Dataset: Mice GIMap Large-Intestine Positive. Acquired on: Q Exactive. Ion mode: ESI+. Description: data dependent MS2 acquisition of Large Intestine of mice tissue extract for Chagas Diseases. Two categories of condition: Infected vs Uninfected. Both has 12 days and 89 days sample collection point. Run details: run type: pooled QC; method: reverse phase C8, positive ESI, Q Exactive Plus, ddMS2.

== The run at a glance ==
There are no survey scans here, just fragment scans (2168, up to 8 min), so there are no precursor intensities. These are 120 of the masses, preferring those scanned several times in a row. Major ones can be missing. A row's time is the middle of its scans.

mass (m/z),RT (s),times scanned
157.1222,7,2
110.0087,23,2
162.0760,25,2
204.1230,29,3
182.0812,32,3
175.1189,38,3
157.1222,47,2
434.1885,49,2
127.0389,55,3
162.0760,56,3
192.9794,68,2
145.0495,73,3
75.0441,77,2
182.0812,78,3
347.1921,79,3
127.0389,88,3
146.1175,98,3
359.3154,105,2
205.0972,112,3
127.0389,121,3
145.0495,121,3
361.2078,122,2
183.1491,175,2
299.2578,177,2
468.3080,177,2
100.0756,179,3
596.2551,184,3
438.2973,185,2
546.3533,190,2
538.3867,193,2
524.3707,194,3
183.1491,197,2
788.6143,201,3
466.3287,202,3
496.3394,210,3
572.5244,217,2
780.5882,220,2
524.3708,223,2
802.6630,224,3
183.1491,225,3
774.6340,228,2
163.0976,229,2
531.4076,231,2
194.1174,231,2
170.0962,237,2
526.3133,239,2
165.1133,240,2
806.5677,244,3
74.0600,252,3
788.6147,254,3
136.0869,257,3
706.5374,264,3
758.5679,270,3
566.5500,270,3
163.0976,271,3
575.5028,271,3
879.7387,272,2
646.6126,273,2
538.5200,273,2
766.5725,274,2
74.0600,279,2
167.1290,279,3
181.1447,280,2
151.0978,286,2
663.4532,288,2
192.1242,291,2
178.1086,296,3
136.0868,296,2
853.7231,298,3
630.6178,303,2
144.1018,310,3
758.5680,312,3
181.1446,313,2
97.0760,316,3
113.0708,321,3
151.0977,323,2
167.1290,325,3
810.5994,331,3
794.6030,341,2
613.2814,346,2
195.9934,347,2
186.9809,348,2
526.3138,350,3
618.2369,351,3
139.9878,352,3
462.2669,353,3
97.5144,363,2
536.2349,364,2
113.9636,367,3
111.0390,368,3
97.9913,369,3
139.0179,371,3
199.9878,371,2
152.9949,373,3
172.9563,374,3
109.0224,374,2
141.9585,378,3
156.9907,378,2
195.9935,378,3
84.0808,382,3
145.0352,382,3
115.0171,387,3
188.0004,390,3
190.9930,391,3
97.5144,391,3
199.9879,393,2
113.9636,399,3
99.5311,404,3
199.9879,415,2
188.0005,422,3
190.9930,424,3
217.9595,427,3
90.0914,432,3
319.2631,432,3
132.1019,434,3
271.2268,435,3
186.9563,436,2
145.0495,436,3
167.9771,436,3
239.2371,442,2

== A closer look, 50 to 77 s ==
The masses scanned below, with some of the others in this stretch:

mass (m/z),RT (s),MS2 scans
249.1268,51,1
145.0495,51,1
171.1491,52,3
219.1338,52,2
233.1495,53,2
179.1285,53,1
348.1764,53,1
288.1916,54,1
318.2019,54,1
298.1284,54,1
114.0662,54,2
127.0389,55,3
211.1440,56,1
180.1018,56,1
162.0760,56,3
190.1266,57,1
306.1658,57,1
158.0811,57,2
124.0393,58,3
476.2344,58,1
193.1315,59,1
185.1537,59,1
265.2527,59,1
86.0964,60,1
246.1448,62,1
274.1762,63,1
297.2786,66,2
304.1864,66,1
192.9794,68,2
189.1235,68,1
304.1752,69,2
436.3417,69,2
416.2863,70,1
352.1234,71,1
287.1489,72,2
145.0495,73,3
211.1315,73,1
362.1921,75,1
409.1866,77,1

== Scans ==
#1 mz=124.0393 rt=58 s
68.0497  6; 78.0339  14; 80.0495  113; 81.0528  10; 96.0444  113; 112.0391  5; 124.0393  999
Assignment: [M+H]+ of C6H5NO2; probably nicotinic acid, O=C(O)c1cccnc1 or a near isomer. Confidence 0.75. Likely class: Pyridines and derivatives.
Annotated peaks:
  m/z 68.0497 C4H6N+ loss of C2O2
  m/z 78.0339 C5H4N+ loss of CH2O2
  m/z 80.0495 C5H6N+ loss of CO2
  m/z 96.0444 C5H6NO+ loss of CO
  m/z 124.0393 C6H6NO2+ precursor
Possible structures for C6H5NO2 [M+H]+ (probability):
  nicotinic acid, O=C(O)c1cccnc1: 38%
  Isonicotinic acid, O=C(O)c1ccncc1: 7%
  1,4-dihydrofuro[3,4-b]pyrrol-6-one, O=C1OCc2cc[nH]c21: 3%
  none of these: 52%

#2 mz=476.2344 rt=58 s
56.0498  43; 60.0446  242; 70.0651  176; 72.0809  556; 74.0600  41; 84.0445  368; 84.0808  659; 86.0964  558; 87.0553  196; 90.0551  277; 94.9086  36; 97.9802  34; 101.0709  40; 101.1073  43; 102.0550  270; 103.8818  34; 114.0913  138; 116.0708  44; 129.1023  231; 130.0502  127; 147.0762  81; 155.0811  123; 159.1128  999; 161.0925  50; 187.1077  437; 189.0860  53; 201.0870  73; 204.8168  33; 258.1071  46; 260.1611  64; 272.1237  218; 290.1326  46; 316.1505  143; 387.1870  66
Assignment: C19H34N5O9+; most likely C19H33N5O9 as [M+H]+. No structure assigned. A better scan would help confirm this. Confidence 0.82.
Annotated peaks:
  m/z 56.0498 C3H6N+
  m/z 60.0446 C2H6NO+
  m/z 70.0651 C4H8N+
  m/z 72.0809 C4H10N+
  m/z 74.0600 C3H8NO+
  m/z 84.0445 C4H6NO+
  m/z 84.0808 C5H10N+
  m/z 86.0964 C5H12N+
  m/z 87.0553 C3H7N2O+
  m/z 90.0551 C3H8NO2+
  m/z 101.0709 C4H9N2O+
  m/z 101.1073 C5H13N2+
  m/z 102.0550 C4H8NO2+
  m/z 114.0913 C6H12NO+
  m/z 116.0708 C5H10NO2+
  m/z 129.1023 C6H13N2O+
  m/z 130.0502 C5H8NO3+
  m/z 147.0762 C5H11N2O3+
  m/z 155.0811 C7H11N2O2+
  m/z 159.1128 C7H15N2O2+
  m/z 161.0925 C6H13N2O3+
  m/z 187.1077 C8H15N2O3+
  m/z 189.0860 C7H13N2O4+
  m/z 201.0870 C8H13N2O4+
  m/z 260.1611 C11H22N3O4+
  m/z 272.1237 C11H18N3O5+
  m/z 316.1505 C13H22N3O6+
  m/z 387.1870 C16H27N4O7+ loss of C3H7NO2

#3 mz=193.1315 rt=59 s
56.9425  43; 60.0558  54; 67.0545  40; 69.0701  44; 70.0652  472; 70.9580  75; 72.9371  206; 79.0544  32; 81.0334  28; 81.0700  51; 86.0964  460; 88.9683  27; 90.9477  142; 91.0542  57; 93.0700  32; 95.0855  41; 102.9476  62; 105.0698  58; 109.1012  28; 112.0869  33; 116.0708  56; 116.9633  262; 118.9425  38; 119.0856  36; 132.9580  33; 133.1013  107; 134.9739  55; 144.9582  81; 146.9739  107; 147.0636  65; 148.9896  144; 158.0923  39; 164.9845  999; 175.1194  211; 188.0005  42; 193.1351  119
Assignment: Best ion formula, uncertain: C9H18N2NaO+. This ion alone may not settle the call. Much of the strong signal is not assigned to this ion.

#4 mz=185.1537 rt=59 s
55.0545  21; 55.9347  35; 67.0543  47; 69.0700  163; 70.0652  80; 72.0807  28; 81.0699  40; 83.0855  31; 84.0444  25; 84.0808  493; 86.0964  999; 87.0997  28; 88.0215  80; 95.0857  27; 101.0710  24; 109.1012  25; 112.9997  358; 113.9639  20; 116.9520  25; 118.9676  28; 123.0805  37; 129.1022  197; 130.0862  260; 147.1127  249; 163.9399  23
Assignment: By mass alone: 129.1022 C6H13N2O+, 69.0700 C5H9+. No confident formula. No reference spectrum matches.

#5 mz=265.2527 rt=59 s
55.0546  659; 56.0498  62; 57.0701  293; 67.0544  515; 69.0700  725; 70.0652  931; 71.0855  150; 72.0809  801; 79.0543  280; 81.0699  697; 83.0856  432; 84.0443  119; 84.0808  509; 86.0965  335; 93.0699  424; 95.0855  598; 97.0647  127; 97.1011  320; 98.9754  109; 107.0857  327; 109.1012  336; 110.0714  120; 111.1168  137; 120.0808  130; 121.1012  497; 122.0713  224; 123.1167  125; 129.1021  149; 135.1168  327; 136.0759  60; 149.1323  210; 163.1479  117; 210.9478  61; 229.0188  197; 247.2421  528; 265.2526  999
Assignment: Precursor loses H2O to 247.2421. By mass alone: 163.1479 C12H19+, 149.1323 C11H17+, 135.1168 C10H15+, 123.1167 C9H15+, 121.1012 C9H13+, 111.1168 C8H15+, 109.1012 C8H13+, 107.0857 C8H11+, 97.1011 C7H13+, 97.0647 C6H9O+, 95.0855 C7H11+, 93.0699 C7H9+, 83.0856 C6H11+, 81.0699 C6H9+, 79.0543 C6H7+, 71.0855 C5H11+, 69.0700 C5H9+, 67.0544 C5H7+, 57.0701 C4H9+, 56.0498 C3H6N+, 55.0546 C4H7+. No confident formula. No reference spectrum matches.

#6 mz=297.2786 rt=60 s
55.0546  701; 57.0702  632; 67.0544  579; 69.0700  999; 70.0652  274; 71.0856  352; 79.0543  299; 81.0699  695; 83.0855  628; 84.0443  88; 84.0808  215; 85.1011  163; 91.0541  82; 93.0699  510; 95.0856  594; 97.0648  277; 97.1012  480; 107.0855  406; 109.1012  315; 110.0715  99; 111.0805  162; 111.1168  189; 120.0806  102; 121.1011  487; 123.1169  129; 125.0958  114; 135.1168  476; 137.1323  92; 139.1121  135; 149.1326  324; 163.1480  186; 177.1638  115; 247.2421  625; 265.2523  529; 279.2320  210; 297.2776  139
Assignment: Precursor loses CH4O to 265.2523. By mass alone: 139.1121 C9H15O+, 137.1323 C10H17+, 125.0958 C8H13O+, 123.1169 C9H15+, 111.1168 C8H15+, 111.0805 C7H11O+, 109.1012 C8H13+, 97.1012 C7H13+, 97.0648 C6H9O+, 95.0856 C7H11+, 93.0699 C7H9+, 91.0541 C7H7+, 85.1011 C6H13+, 84.0808 C5H10N+, 84.0443 C4H6NO+, 83.0855 C6H11+, 81.0699 C6H9+, 79.0543 C6H7+, 71.0856 C5H11+, 70.0652 C4H8N+, 69.0700 C5H9+, 67.0544 C5H7+, 57.0702 C4H9+, 55.0546 C4H7+. Commonly read as 84.0808 (lysine or pipecolate immonium), 70.0652 (proline immonium), though other structures fit. No confident formula. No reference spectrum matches.

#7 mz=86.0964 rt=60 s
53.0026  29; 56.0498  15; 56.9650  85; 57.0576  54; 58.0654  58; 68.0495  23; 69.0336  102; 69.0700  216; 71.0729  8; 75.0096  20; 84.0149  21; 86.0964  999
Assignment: C5H12N+; most likely C5H11N as [M+H]+. No structure assigned. Confidence 0.80.
Annotated peaks:
  m/z 56.0498 C3H6N+ loss of C2H6
  m/z 58.0654 C3H8N+ loss of C2H4
  m/z 69.0700 C5H9+ loss of NH3
  m/z 86.0964 C5H12N+ precursor
Possible structures for C5H11N [M+H]+ (probability):
  pentan-2-imine, CCCC(C)=N: 7%
  Piperidine, C1CCNCC1: 6%
  2-methylbutan-1-imine, CCC(C)C=N: 3%
  none of these: 84%

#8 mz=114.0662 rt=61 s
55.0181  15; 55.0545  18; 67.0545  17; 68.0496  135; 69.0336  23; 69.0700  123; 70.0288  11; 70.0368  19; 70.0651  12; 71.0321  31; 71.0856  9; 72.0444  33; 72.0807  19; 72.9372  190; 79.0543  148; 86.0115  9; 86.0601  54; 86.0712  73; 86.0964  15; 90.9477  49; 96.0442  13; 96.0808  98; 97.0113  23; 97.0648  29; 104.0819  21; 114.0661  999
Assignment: The ion is C4H8N3O+.

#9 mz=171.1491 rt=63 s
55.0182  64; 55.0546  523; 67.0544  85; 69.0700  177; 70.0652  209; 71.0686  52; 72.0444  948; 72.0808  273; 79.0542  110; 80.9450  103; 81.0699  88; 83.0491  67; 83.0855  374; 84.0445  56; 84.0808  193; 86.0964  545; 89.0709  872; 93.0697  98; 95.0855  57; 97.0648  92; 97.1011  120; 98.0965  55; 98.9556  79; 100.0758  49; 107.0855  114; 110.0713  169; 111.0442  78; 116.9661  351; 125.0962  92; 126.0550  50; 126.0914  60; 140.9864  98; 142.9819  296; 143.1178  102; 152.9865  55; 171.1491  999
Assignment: Best ion formula, uncertain: C9H19N2O+. Confidence 0.63.
Annotated peaks:
  m/z 55.0182 C3H3O+
  m/z 55.0546 C4H7+
  m/z 67.0544 C5H7+
  m/z 69.0700 C5H9+
  m/z 70.0652 C4H8N+
  m/z 72.0444 C3H6NO+ loss of C6H13N
  m/z 72.0808 C4H10N+ loss of C5H9NO
  m/z 79.0542 C6H7+
  m/z 81.0699 C6H9+ loss of C3H10N2O
  m/z 83.0491 C5H7O+ loss of C4H12N2
  m/z 83.0855 C6H11+ loss of C3H8N2O
  m/z 84.0445 C4H6NO+ loss of C5H13N
  m/z 84.0808 C5H10N+ loss of C4H9NO
  m/z 86.0964 C5H12N+ loss of C4H7NO
  m/z 89.0709 C3H9N2O+ loss of C6H10
  m/z 93.0697 C7H9+
  m/z 95.0855 C7H11+ loss of C2H8N2O
  m/z 97.0648 C6H9O+ loss of C3H10N2
  m/z 97.1011 C7H13+ loss of C2H6N2O
  m/z 98.0965 C6H12N+ loss of C3H7NO
  m/z 100.0758 C5H10NO+ loss of C4H9N
  m/z 107.0855 C8H11+
  m/z 125.0962 C8H13O+ loss of CH6N2
  m/z 126.0914 C7H12NO+ loss of C2H7N
  m/z 143.1178 C7H15N2O+ loss of C2H4
  m/z 171.1491 C9H19N2O+ precursor
Possible structures for C9H18N2O [M+H]+ (probability):
  [(E)-hex-2-enyl] N,N-dimethylcarbamimidate, CCCC=CCOC(=N)N(C)C: 10%
  3-Cyclohexyl-1,1-dimethylurea, CN(C)C(=O)NC1CCCCC1: 7%
  none of these: 83%

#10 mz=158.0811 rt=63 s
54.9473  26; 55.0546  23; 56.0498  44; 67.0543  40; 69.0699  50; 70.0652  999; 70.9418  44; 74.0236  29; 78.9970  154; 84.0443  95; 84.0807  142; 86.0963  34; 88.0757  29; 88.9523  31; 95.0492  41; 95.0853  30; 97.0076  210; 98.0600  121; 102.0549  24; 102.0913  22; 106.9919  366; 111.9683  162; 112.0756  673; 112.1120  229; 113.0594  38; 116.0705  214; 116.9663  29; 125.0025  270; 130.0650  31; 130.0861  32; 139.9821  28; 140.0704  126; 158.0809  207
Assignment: The ion is C7H12NO3+. Confidence 0.94.
Annotated peaks:
  m/z 56.0498 C3H6N+
  m/z 67.0543 C5H7+ loss of C2H5NO3
  m/z 69.0699 C5H9+ loss of C2H3NO3
  m/z 70.0652 C4H8N+ loss of C3H4O3
  m/z 84.0443 C4H6NO+ loss of C3H6O2
  m/z 84.0807 C5H10N+ loss of C2H2O3
  m/z 95.0492 C6H7O+ loss of CH5NO2
  m/z 98.0600 C5H8NO+ loss of C2H4O2
  m/z 112.0756 C6H10NO+ loss of CH2O2
  m/z 116.0705 C5H10NO2+ loss of C2H2O
  m/z 140.0704 C7H10NO2+ loss of H2O
  m/z 158.0809 C7H12NO3+ precursor

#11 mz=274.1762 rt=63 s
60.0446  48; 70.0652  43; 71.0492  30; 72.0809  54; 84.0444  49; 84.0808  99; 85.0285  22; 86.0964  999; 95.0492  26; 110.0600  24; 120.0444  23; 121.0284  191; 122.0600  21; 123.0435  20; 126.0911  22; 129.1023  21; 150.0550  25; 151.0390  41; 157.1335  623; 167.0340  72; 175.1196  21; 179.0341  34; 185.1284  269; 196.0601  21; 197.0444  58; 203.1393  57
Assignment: C12H24N3O4+; most likely C12H23N3O4 as [M+H]+. No structure assigned. Confidence 0.96. Likely class: Polypeptides.
Annotated peaks:
  m/z 60.0446 C2H6NO+
  m/z 70.0652 C4H8N+
  m/z 72.0809 C4H10N+
  m/z 84.0444 C4H6NO+
  m/z 84.0808 C5H10N+
  m/z 86.0964 C5H12N+
  m/z 121.0284 C7H5O2+
  m/z 157.1335 C8H17N2O+
  m/z 185.1284 C9H17N2O2+ loss of C3H7NO2
  m/z 203.1393 C9H19N2O3+ loss of C3H5NO
Possible structures for C12H23N3O4 [M+H]+ (probability):
  Ile-Ala-Ala, CCC(C)C(N)C(=O)NC(C)C(=O)NC(C)C(=O)O: 13%
  Leu-Ala-Ala, CC(C)CC(N)C(=O)NC(C)C(=O)NC(C)C(=O)O: 7%
  Ala-Ile-Ala, CCC(C)C(NC(=O)C(C)N)C(=O)NC(C)C(=O)O: 5%
  Ala-Leu-Ala, CC(C)CC(NC(=O)C(C)N)C(=O)NC(C)C(=O)O: 3%
  none of these: 72%

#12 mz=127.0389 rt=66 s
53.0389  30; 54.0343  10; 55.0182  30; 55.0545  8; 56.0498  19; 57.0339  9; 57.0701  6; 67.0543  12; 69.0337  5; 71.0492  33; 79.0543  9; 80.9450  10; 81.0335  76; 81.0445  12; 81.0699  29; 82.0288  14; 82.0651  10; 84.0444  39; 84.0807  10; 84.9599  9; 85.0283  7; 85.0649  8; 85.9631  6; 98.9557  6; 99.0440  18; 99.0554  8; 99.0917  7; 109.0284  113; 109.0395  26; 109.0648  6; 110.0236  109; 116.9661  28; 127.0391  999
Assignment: The ion is C6H7O3+. Confidence 0.99.
Annotated peaks:
  m/z 53.0389 C4H5+ loss of C2H2O3
  m/z 55.0182 C3H3O+ loss of C3H4O2
  m/z 55.0545 C4H7+ loss of C2O3
  m/z 57.0339 C3H5O+ loss of C3H2O2
  m/z 69.0337 C4H5O+ loss of C2H2O2
  m/z 71.0492 C4H7O+ loss of C2O2
  m/z 81.0335 C5H5O+ loss of CH2O2
  m/z 85.0283 C4H5O2+ loss of C2H2O
  m/z 99.0440 C5H7O2+ loss of CO
  m/z 109.0284 C6H5O2+ loss of H2O
  m/z 127.0391 C6H7O3+ precursor

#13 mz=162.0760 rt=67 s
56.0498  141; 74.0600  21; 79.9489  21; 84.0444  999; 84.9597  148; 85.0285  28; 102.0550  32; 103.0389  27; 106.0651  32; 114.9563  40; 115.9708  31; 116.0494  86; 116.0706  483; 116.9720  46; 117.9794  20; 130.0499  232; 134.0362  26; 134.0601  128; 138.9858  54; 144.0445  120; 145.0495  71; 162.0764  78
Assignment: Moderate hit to Glutamic acid gamma methyl ester, COC(=O)CCC(N)C(=O)O; C6H11NO4 as [M+H]+. The formula is firmer than the structure.
Annotated peaks:
  m/z 56.0498 C3H6N+
  m/z 84.0444 C4H6NO+ loss of C2H6O3
  m/z 85.0285 C4H5O2+ loss of C2H7NO2
  m/z 102.0550 C4H8NO2+ loss of C2H4O2
  m/z 103.0389 C4H7O3+ loss of C2H5NO
  m/z 116.0706 C5H10NO2+ loss of CH2O2
  m/z 130.0499 C5H8NO3+ loss of CH4O
  m/z 145.0495 C6H9O4+ loss of NH3
  m/z 162.0764 C6H12NO4+ precursor

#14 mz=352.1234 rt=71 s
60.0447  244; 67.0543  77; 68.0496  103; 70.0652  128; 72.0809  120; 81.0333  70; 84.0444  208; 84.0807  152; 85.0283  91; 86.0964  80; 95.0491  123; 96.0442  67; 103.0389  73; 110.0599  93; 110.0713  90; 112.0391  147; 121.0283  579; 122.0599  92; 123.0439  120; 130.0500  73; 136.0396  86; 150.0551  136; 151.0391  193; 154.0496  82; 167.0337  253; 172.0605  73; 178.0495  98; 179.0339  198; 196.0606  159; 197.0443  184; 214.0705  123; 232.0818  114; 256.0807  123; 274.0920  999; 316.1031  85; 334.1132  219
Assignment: Level 3: related to the [M+H]+ ion of Aceneuramic acid, CC(=O)NC(C(O)CC(=O)C(=O)O)C(O)C(O)C(O)CO, with +C2H2O (+42.0106 Da). (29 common, 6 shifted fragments) Formula C13H21NO10, [M+H]+. The formula is firmer than the structure.
Annotated peaks:
  m/z 60.0447 C2H6NO+
  m/z 67.0543 C5H7+
  m/z 68.0496 C4H6N+
  m/z 81.0333 C5H5O+
  m/z 84.0444 C4H6NO+
  m/z 85.0283 C4H5O2+
  m/z 95.0491 C6H7O+
  m/z 96.0442 C5H6NO+
  m/z 103.0389 C4H7O3+
  m/z 110.0599 C6H8NO+
  m/z 112.0391 C5H6NO2+
  m/z 121.0283 C7H5O2+
  m/z 122.0599 C7H8NO+
  m/z 123.0439 C7H7O2+
  m/z 130.0500 C5H8NO3+
  m/z 136.0396 C7H6NO2+
  m/z 150.0551 C8H8NO2+
  m/z 151.0391 C8H7O3+
  m/z 154.0496 C7H8NO3+
  m/z 167.0337 C8H7O4+
  m/z 172.0605 C7H10NO4+
  m/z 178.0495 C9H8NO3+
  m/z 179.0339 C9H7O4+
  m/z 214.0705 C9H12NO5+
  m/z 232.0818 C9H14NO6+
  m/z 256.0807 C11H14NO6+
  m/z 274.0920 C11H16NO7+ loss of C2H6O3
  m/z 316.1031 C13H18NO8+ loss of 2 H2O
  m/z 334.1132 C13H20NO9+ loss of H2O

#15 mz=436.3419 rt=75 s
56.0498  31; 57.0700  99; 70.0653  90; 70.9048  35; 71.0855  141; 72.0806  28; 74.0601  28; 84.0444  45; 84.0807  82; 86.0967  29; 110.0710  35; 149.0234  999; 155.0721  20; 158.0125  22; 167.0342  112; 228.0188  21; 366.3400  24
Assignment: C26H46NO4+; most likely C26H42O4 as [M+NH4]+. No structure assigned. Confidence 0.99. Likely class: Benzene and substituted derivatives.
Annotated peaks:
  m/z 57.0700 C4H9+
  m/z 71.0855 C5H11+
  m/z 149.0234 C8H5O3+
  m/z 167.0342 C8H7O4+

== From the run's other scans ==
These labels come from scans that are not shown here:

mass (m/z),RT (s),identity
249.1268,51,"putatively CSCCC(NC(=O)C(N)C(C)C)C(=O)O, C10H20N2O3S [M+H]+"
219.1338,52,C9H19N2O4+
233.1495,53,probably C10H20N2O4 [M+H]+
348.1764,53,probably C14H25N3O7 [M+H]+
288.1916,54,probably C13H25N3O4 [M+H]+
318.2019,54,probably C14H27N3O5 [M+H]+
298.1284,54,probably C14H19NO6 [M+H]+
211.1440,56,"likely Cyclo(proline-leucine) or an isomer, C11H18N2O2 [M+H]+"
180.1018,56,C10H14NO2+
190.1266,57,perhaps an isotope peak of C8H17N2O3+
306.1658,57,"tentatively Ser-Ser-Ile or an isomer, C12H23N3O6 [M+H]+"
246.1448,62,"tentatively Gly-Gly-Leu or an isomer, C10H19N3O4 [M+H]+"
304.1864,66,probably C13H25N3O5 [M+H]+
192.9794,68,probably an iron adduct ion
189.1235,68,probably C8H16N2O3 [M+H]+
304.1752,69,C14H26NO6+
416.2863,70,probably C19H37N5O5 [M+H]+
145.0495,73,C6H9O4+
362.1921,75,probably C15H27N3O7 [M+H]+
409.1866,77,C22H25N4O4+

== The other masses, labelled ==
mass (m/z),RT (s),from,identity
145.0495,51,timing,probably [M+H-NH3]+ of the molecule that gives 162.0760 (tentatively Glutamic acid gamma methyl ester or an isomer)
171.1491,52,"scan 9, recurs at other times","tentatively C9H19N2O+ (perhaps background, or a peak's tail)"
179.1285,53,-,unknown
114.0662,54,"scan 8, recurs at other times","probably C4H8N3O+ (perhaps background, or a peak's tail)"
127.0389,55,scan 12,C6H7O3+
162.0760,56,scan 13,"tentatively Glutamic acid gamma methyl ester or an isomer, C6H11NO4 [M+H]+"
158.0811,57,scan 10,C7H12NO3+
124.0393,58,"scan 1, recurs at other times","likely nicotinic acid or an isomer, C6H5NO2 [M+H]+ (perhaps background, or a peak's tail)"
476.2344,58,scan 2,probably C19H33N5O9 [M+H]+
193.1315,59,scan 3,tentatively C9H18N2NaO+ (the spectrum may be mixed)
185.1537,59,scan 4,unknown
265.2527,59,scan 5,unknown
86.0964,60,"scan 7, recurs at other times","probably C5H11N [M+H]+ (perhaps background, or a peak's tail)"
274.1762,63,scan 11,probably C12H23N3O4 [M+H]+
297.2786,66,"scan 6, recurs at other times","unknown (perhaps background, or a peak's tail)"
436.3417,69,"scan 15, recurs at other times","probably C26H42O4 [M+NH4]+ (perhaps background, or a peak's tail)"
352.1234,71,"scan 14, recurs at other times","probably C13H21NO10 [M+H]+ (perhaps background, or a peak's tail)"
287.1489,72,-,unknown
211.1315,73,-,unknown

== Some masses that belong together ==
- At 56 s, 2 masses probably come from one molecule, tentatively Glutamic acid gamma methyl ester or an isomer (C6H11NO4): 162.0760 [M+H]+ and 145.0495 [M+H-NH3]+.